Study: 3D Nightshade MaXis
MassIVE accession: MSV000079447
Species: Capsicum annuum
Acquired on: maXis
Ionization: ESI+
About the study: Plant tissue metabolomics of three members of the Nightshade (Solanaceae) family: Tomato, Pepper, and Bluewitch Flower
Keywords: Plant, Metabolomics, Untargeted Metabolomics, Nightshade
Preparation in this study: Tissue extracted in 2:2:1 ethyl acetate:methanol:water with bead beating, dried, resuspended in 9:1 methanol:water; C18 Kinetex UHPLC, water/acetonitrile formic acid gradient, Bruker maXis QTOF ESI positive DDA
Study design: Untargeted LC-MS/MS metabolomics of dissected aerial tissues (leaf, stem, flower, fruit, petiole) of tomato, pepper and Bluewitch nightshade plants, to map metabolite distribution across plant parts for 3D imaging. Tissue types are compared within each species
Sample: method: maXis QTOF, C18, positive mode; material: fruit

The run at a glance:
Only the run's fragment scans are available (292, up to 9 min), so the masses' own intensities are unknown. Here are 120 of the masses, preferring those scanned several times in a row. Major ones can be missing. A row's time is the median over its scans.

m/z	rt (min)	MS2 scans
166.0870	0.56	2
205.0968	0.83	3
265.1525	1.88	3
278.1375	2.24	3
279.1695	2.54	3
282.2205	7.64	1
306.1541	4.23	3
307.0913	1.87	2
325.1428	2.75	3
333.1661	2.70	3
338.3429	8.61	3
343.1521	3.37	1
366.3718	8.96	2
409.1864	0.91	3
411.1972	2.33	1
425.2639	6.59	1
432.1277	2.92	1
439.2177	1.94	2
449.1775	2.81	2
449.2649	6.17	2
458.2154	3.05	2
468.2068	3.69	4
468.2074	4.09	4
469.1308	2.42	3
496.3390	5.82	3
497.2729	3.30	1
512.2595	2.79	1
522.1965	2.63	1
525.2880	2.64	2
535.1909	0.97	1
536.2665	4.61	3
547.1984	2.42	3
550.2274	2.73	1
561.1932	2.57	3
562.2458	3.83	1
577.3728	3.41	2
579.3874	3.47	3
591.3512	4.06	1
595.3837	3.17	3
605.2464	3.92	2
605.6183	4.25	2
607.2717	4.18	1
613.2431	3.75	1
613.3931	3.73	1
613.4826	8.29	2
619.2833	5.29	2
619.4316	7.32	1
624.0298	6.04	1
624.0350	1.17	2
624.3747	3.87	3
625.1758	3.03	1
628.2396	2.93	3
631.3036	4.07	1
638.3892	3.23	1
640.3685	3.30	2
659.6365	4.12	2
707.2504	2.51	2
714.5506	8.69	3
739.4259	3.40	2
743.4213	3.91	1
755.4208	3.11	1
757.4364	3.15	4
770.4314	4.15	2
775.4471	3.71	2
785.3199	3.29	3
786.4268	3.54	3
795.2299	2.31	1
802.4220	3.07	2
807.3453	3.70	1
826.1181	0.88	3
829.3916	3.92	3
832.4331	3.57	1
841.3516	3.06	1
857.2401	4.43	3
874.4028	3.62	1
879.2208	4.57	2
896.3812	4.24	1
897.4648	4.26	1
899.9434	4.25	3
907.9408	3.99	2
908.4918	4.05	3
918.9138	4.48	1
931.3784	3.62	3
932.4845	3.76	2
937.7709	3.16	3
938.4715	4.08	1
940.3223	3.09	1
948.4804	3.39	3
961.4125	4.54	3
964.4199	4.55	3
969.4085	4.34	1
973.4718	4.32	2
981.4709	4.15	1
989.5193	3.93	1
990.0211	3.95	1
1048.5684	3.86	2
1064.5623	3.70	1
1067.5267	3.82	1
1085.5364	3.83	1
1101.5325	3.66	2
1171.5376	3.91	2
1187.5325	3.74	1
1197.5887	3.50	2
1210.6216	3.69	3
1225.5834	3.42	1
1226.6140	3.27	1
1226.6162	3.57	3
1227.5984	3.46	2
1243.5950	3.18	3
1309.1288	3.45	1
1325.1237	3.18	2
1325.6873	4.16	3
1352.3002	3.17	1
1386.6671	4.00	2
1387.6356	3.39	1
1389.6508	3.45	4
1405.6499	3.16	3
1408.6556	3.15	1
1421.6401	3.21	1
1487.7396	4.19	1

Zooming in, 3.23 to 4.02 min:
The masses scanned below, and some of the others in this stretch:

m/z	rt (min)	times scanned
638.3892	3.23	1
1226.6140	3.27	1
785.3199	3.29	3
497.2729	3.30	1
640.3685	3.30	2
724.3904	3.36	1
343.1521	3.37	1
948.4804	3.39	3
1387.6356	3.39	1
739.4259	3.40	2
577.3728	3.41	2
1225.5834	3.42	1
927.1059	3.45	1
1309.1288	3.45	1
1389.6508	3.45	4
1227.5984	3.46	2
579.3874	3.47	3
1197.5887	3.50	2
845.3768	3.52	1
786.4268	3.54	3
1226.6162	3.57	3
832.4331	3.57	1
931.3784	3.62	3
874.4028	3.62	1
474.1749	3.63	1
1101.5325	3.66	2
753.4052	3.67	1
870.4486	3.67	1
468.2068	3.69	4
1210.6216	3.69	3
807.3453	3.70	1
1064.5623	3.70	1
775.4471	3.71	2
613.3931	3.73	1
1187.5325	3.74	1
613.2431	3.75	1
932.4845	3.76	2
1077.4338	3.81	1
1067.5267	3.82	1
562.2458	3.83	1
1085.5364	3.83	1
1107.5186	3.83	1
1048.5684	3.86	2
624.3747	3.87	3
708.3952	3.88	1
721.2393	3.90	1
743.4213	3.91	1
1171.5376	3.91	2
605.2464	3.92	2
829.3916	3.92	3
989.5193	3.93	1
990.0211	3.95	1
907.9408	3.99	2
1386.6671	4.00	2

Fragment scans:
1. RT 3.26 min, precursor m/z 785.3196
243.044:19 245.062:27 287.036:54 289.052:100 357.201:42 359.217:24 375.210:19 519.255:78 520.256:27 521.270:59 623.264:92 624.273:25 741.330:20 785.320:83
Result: Likely formula C35H54O18 ([M+Na]+, ion C35H54NaO18+).
Peaks: 785.320: precursor; 741.330: C34H54NaO16+ (CO2 lost); 623.264: C29H44NaO13+ (C6H10O5 lost); 359.217: C20H32NaO4+; 357.201: C20H30NaO4+; 289.052: C9H14NaO9+; 245.062: C8H14NaO7+

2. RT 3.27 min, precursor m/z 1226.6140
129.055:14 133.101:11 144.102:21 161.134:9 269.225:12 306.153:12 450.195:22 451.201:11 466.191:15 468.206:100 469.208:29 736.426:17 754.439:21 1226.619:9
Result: Unassigned.

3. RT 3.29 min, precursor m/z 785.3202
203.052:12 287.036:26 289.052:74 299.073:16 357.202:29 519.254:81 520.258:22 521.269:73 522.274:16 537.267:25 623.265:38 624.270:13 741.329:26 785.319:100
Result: Likely formula C35H54O18 ([M+Na]+, ion C35H54NaO18+).
Peaks: 741.329: C34H54NaO16+ (CO2 lost); 623.265: C29H44NaO13+ (C6H10O5 lost); 521.269: C26H42NaO9+; 357.202: C20H30NaO4+; 289.052: C9H14NaO9+; 203.052: C6H12NaO6+

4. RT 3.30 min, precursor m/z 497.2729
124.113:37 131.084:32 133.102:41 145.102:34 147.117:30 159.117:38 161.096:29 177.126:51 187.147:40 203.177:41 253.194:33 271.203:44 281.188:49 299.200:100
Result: Tentative composition C26H41O9+.
Peaks: 299.200: C20H27O2+ (C6H14O7 lost); 253.194: C19H25+; 187.147: C14H19+; 177.126: C12H17O+; 161.096: C11H13O+; 159.117: C12H15+; 145.102: C11H13+; 133.102: C10H13+; 131.084: C10H11+

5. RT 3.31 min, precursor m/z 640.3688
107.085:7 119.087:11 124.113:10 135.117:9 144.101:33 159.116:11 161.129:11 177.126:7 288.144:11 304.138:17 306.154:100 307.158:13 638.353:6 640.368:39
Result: Tentative composition C33H54NO11+.
Ranked candidates for C33H53NO11 [M+H]+: CC(O)(CC(=O)OCC1=CC(O)C2(C)CCC(C(C)(C)O)C2CC2OC2(C)C(=O)CC1)CC(=O)OC(CC(=O)[O-])C[N+](C)(C)C (in silico) 0.17; none of these 0.83
Peaks: 640.368: precursor; 306.154: C13H24NO7+; 304.138: C13H22NO7+; 288.144: C13H22NO6+; 177.126: C12H17O+; 159.116: C12H15+; 144.101: C7H14NO2+; 135.117: C10H15+; 124.113: C8H14N+; 107.085: C8H11+

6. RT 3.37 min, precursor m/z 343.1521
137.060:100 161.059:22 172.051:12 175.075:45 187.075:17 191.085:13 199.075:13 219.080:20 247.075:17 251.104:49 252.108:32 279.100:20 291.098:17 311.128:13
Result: Neutral losses: CH4O to 311.128.

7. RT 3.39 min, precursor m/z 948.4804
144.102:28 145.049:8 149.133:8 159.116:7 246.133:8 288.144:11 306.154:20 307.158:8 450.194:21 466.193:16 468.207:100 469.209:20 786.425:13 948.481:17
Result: Neutral losses: C6H10O5 to 786.425. Low-mass fragments fit 159.116 C12H15+, 149.133 C11H17+.

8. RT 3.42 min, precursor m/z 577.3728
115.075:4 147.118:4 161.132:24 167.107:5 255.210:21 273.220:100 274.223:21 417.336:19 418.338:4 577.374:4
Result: Composition C33H53O8+; not identified further.
Peaks: 577.374: precursor; 417.336: C27H45O3+ (C6H8O5 lost); 273.220: C19H29O+; 255.210: C19H27+; 167.107: C10H15O2+; 115.075: C6H11O2+

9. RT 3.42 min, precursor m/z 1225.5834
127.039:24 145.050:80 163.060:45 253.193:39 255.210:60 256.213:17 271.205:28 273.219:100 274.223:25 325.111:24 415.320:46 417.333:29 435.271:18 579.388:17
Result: Composition C57H93O28+; not identified further.
Peaks: 417.333: C27H45O3+; 415.320: C27H43O3+; 325.111: C12H21O10+; 273.219: C19H29O+; 271.205: C19H27O+; 255.210: C19H27+; 253.193: C19H25+; 163.060: C6H11O5+; 145.050: C6H9O4+; 127.039: C6H7O3+

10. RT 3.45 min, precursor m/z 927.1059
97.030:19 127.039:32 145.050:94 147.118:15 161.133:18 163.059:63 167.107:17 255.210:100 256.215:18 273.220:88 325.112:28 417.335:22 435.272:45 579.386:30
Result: Tentative composition C40H31O26+.

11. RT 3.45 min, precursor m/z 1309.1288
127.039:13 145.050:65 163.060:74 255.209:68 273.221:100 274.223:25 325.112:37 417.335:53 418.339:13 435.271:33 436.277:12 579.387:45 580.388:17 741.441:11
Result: Unknown.

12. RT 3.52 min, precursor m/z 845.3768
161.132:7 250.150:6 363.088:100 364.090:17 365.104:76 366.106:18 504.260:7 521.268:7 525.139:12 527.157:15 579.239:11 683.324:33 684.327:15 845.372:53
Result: Likely formula C38H62O19 ([M+Na]+, ion C38H62NaO19+).
Peaks: 845.372: precursor; 683.324: C32H52NaO14+ (C6H10O5 lost); 579.239: C27H40NaO12+; 525.139: C18H30NaO16+; 521.268: C26H42NaO9+

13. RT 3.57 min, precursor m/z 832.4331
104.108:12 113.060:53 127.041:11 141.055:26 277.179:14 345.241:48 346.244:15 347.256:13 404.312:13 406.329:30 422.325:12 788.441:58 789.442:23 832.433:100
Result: Neutral losses: CO2 to 788.441. Low-mass fragments fit 113.060 C6H9O2+, 104.108 C5H14NO+.

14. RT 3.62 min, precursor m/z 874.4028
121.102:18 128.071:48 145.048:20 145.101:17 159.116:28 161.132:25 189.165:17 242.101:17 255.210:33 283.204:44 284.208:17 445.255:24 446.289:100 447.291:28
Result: Low-mass fragments fit 145.101 C11H13+, 121.102 C9H13+.

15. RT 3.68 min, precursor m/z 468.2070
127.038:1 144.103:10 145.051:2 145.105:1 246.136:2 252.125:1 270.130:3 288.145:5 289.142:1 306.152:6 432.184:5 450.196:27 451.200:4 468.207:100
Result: Tentative composition C19H34NO12+.
Peaks: 468.207: precursor; 450.196: C19H32NO11+ (H2O lost); 432.184: C19H30NO10+ (2 H2O lost); 306.152: C13H24NO7+ (C6H10O5 lost); 289.142: C17H21O4+; 288.145: C13H22NO6+ (C6H12O6 lost); 252.125: C13H18NO4+; 145.051: C6H9O4+; 144.103: C7H14NO2+; 127.038: C6H7O3+

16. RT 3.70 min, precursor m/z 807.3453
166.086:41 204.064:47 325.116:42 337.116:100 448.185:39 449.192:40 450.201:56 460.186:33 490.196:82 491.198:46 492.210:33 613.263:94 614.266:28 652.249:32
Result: Likely formula C41H50N4O13 ([M+H]+, ion C41H51N4O13+).
Ranked candidates for C41H50N4O13 [M+H]+: C=CC1=C(C)C(Cc2[nH]c(C3c4[nH]c(Cc5[nH]c(C=O)c(C)c5CCOC5OC(CO)C(O)C(O)C5O)c(C)c4C(=O)C3C(=O)OC)c(CCC(=O)O)c2C)NC1=O 0.50; none of these 0.50
Peaks: 460.186: C26H26N3O5+; 450.201: C25H28N3O5+; 448.185: C25H26N3O5+; 166.086: C9H12NO2+

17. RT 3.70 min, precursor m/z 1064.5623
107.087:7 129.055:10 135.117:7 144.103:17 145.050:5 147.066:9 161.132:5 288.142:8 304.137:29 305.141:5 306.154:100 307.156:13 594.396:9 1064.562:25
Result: Low-mass fragments fit 144.103 C7H14NO2+, 135.117 C10H15+, 107.087 C8H11+.

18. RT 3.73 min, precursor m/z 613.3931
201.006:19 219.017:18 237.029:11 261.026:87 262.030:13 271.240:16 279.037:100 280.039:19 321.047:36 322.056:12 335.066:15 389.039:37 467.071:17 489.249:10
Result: No annotation.

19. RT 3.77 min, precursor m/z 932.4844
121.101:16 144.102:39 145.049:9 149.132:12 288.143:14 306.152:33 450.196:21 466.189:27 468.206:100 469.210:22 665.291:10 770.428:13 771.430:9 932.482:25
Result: Neutral losses: C6H10O5 to 770.428. Low-mass fragments fit 149.132 C11H17+, 121.101 C9H13+.

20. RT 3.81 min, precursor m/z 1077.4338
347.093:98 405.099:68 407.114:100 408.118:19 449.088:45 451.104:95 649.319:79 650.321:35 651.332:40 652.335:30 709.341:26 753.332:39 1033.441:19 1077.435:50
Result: Neutral losses: CO2 to 1033.441, C12H20O10 to 753.332.

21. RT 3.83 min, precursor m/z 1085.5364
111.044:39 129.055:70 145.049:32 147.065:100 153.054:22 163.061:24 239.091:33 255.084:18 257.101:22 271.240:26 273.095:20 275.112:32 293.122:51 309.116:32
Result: [M+H]+ of C50H84O25. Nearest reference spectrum Capsianoside ii, C=CC(C)(CCC=C(C)CCC=C(C)CCC=C(C)COC1OC(C)C(O)C(OC2OC(COC3OC(C)C(O)C(O)C3O)C(O)C(O)C2O)C1O)OC1OC(CO)C(O)C(O)C1OC1OC(CO)C(O)C(O)C1O; the fit is partial, so an isomer is as likely.
Peaks: 309.116: C12H21O9+; 293.122: C12H21O8+; 275.112: C12H19O7+; 273.095: C12H17O7+; 271.240: C20H31+; 257.101: C12H17O6+; 255.084: C12H15O6+; 239.091: C12H15O5+; 163.061: C6H11O5+; 153.054: C8H9O3+; 147.065: C6H11O4+; 145.049: C6H9O4+; 129.055: C6H9O3+; 111.044: C6H7O2+

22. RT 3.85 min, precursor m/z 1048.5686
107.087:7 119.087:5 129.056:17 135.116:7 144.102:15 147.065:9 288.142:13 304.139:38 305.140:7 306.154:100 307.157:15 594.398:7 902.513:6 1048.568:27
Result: Tentative composition C51H86NO21+.
Peaks: 1048.568: precursor; 902.513: C45H76NO17+ (C6H10O4 lost); 594.398: C33H56NO8+; 306.154: C13H24NO7+; 304.139: C13H22NO7+; 288.142: C13H22NO6+; 147.065: C6H11O4+; 144.102: C7H14NO2+; 135.116: C10H15+; 107.087: C8H11+

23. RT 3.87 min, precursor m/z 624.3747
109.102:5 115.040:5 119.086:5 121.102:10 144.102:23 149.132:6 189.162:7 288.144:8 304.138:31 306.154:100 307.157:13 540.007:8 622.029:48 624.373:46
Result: Low-mass fragments fit 121.102 C9H13+, 109.102 C8H13+.

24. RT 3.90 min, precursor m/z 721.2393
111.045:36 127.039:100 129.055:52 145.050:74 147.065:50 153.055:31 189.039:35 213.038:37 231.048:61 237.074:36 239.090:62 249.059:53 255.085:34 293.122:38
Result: Composition C27H45O22+; not identified further.
Peaks: 293.122: C12H21O8+; 255.085: C12H15O6+; 249.059: C9H13O8+; 239.090: C12H15O5+; 237.074: C12H13O5+; 231.048: C9H11O7+; 213.038: C9H9O6+; 189.039: C7H9O6+; 153.055: C8H9O3+; 147.065: C6H11O4+; 145.050: C6H9O4+; 129.055: C6H9O3+; 127.039: C6H7O3+; 111.045: C6H7O2+

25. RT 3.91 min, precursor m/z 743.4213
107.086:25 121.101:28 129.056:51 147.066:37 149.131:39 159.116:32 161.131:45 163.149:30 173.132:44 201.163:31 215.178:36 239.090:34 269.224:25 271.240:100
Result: Likely formula C38H62O14 ([M+H]+, ion C38H63O14+).
Peaks: 271.240: C20H31+; 269.224: C20H29+; 239.090: C12H15O5+; 215.178: C16H23+; 201.163: C15H21+; 173.132: C13H17+; 163.149: C12H19+; 159.116: C12H15+; 149.131: C11H17+; 147.066: C6H11O4+; 129.056: C6H9O3+; 121.101: C9H13+; 107.086: C8H11+

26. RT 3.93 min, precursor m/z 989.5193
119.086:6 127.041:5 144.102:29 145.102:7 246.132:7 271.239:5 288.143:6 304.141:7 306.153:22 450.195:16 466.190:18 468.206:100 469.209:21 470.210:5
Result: Low-mass fragments fit 145.102 C11H13+, 119.086 C9H11+.

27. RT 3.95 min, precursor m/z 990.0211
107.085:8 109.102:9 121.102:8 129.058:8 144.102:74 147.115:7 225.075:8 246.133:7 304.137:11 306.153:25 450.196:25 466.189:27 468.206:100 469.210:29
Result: Low-mass fragments fit 121.102 C9H13+, 109.102 C8H13+, 107.085 C8H11+.

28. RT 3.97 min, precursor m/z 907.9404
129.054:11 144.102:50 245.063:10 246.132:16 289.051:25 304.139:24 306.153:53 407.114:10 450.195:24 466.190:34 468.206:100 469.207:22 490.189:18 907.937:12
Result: Not annotated.

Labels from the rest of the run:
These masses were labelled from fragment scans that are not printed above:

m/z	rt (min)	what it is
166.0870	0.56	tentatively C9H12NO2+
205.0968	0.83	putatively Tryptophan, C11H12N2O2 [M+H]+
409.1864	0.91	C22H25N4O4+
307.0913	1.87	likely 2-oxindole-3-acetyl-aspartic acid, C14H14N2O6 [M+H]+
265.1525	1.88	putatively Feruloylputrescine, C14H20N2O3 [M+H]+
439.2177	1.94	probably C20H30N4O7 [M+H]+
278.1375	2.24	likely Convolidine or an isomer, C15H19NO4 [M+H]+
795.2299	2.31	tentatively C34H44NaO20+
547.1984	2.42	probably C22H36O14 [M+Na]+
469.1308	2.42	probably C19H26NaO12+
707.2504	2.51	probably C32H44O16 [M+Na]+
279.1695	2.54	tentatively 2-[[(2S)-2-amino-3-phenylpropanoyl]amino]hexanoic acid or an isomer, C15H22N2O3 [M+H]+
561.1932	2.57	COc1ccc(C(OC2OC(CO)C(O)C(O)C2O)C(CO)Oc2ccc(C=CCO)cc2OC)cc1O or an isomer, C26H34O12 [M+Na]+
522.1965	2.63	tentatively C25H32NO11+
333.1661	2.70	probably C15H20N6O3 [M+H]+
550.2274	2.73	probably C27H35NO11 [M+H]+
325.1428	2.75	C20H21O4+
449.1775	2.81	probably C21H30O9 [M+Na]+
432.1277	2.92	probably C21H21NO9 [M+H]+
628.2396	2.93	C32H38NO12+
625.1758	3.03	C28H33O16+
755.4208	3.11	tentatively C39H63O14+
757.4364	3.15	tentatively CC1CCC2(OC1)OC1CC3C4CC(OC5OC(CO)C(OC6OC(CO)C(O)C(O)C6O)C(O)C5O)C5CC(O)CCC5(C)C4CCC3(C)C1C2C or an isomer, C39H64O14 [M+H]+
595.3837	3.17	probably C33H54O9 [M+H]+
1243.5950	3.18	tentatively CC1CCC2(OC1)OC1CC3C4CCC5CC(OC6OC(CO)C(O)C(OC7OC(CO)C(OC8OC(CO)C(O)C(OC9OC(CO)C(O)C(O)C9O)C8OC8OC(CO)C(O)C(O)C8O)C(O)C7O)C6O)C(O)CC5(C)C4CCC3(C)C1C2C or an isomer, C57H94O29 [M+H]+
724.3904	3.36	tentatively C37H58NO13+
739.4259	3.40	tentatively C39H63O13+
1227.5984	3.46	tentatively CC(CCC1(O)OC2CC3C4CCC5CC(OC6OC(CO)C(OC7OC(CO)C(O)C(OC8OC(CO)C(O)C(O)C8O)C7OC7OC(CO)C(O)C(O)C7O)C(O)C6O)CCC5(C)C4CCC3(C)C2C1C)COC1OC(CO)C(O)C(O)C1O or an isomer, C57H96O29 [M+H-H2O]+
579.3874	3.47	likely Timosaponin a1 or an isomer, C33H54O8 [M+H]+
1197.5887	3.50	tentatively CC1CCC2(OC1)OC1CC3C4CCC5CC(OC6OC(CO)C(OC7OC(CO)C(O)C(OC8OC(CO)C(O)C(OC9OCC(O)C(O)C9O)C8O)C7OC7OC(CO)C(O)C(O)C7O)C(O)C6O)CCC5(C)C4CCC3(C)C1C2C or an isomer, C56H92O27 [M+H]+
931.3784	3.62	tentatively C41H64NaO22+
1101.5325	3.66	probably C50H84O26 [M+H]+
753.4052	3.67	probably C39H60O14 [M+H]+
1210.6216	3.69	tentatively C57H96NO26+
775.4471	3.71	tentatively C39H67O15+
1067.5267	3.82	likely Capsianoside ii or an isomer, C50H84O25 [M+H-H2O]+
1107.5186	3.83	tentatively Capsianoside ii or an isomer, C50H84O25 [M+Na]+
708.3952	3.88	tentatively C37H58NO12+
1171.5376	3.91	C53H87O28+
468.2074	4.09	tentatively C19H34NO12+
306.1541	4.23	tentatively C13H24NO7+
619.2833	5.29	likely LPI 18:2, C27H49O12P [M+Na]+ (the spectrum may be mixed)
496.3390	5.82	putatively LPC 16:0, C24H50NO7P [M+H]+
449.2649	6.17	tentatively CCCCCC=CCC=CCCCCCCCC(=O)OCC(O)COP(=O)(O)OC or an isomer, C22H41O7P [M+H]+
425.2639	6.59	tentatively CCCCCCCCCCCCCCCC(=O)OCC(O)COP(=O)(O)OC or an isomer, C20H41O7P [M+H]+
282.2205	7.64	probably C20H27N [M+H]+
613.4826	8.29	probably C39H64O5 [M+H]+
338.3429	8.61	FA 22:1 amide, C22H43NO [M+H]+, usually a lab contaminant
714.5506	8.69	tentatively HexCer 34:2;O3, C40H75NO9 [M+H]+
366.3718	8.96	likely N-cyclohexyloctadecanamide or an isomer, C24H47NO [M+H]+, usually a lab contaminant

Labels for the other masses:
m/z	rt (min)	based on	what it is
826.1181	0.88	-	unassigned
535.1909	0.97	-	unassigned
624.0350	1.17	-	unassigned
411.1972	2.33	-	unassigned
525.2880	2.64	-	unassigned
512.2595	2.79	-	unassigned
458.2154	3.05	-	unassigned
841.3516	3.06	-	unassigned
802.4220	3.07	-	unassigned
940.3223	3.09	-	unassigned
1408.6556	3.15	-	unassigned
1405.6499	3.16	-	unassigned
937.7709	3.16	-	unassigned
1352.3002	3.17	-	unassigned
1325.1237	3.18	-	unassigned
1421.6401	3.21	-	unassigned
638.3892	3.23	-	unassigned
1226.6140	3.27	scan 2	unassigned
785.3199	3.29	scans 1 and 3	probably C35H54O18 [M+Na]+
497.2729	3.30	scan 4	tentatively C26H41O9+
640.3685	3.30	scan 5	tentatively C33H54NO11+
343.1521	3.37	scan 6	unassigned
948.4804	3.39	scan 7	unassigned
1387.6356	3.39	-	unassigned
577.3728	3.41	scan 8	C33H53O8+
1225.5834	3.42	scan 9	C57H93O28+
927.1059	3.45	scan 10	tentatively C40H31O26+
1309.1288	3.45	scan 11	unassigned
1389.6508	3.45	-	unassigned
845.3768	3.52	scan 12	probably C38H62O19 [M+Na]+
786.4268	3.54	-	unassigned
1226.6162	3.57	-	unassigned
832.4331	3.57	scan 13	unassigned
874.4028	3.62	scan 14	unassigned
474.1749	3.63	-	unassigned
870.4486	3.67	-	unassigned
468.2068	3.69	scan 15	tentatively C19H34NO12+
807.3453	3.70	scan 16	probably C41H50N4O13 [M+H]+
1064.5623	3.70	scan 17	unassigned
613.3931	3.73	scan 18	unassigned
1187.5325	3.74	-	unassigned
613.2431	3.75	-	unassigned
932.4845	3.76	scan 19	unassigned
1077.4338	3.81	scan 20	unassigned
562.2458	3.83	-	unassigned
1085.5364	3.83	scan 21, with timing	probably [M+H]+ of the molecule that gives 1067.5267 (likely Capsianoside ii or an isomer)
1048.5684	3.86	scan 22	tentatively C51H86NO21+
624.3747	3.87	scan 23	unassigned
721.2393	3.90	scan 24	C27H45O22+
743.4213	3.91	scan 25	probably C38H62O14 [M+H]+
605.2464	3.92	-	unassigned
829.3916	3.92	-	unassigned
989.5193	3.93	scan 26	unassigned
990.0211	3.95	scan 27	unassigned
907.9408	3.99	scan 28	unassigned
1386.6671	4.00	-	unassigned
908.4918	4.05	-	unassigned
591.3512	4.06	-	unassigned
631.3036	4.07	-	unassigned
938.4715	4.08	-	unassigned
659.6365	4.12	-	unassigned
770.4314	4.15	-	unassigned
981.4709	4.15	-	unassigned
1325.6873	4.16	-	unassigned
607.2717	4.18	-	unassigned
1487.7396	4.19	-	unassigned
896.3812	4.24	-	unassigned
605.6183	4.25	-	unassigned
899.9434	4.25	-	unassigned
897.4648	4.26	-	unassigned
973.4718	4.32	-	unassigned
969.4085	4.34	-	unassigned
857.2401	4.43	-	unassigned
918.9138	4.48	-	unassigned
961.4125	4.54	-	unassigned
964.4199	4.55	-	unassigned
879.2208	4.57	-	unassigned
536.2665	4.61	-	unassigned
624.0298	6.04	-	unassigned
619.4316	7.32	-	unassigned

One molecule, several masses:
- At 3.82 min, 2 masses probably come from one molecule, likely Capsianoside ii or an isomer (C50H84O25): 1067.5267 [M+H-H2O]+ and 1085.5364 [M+H]+.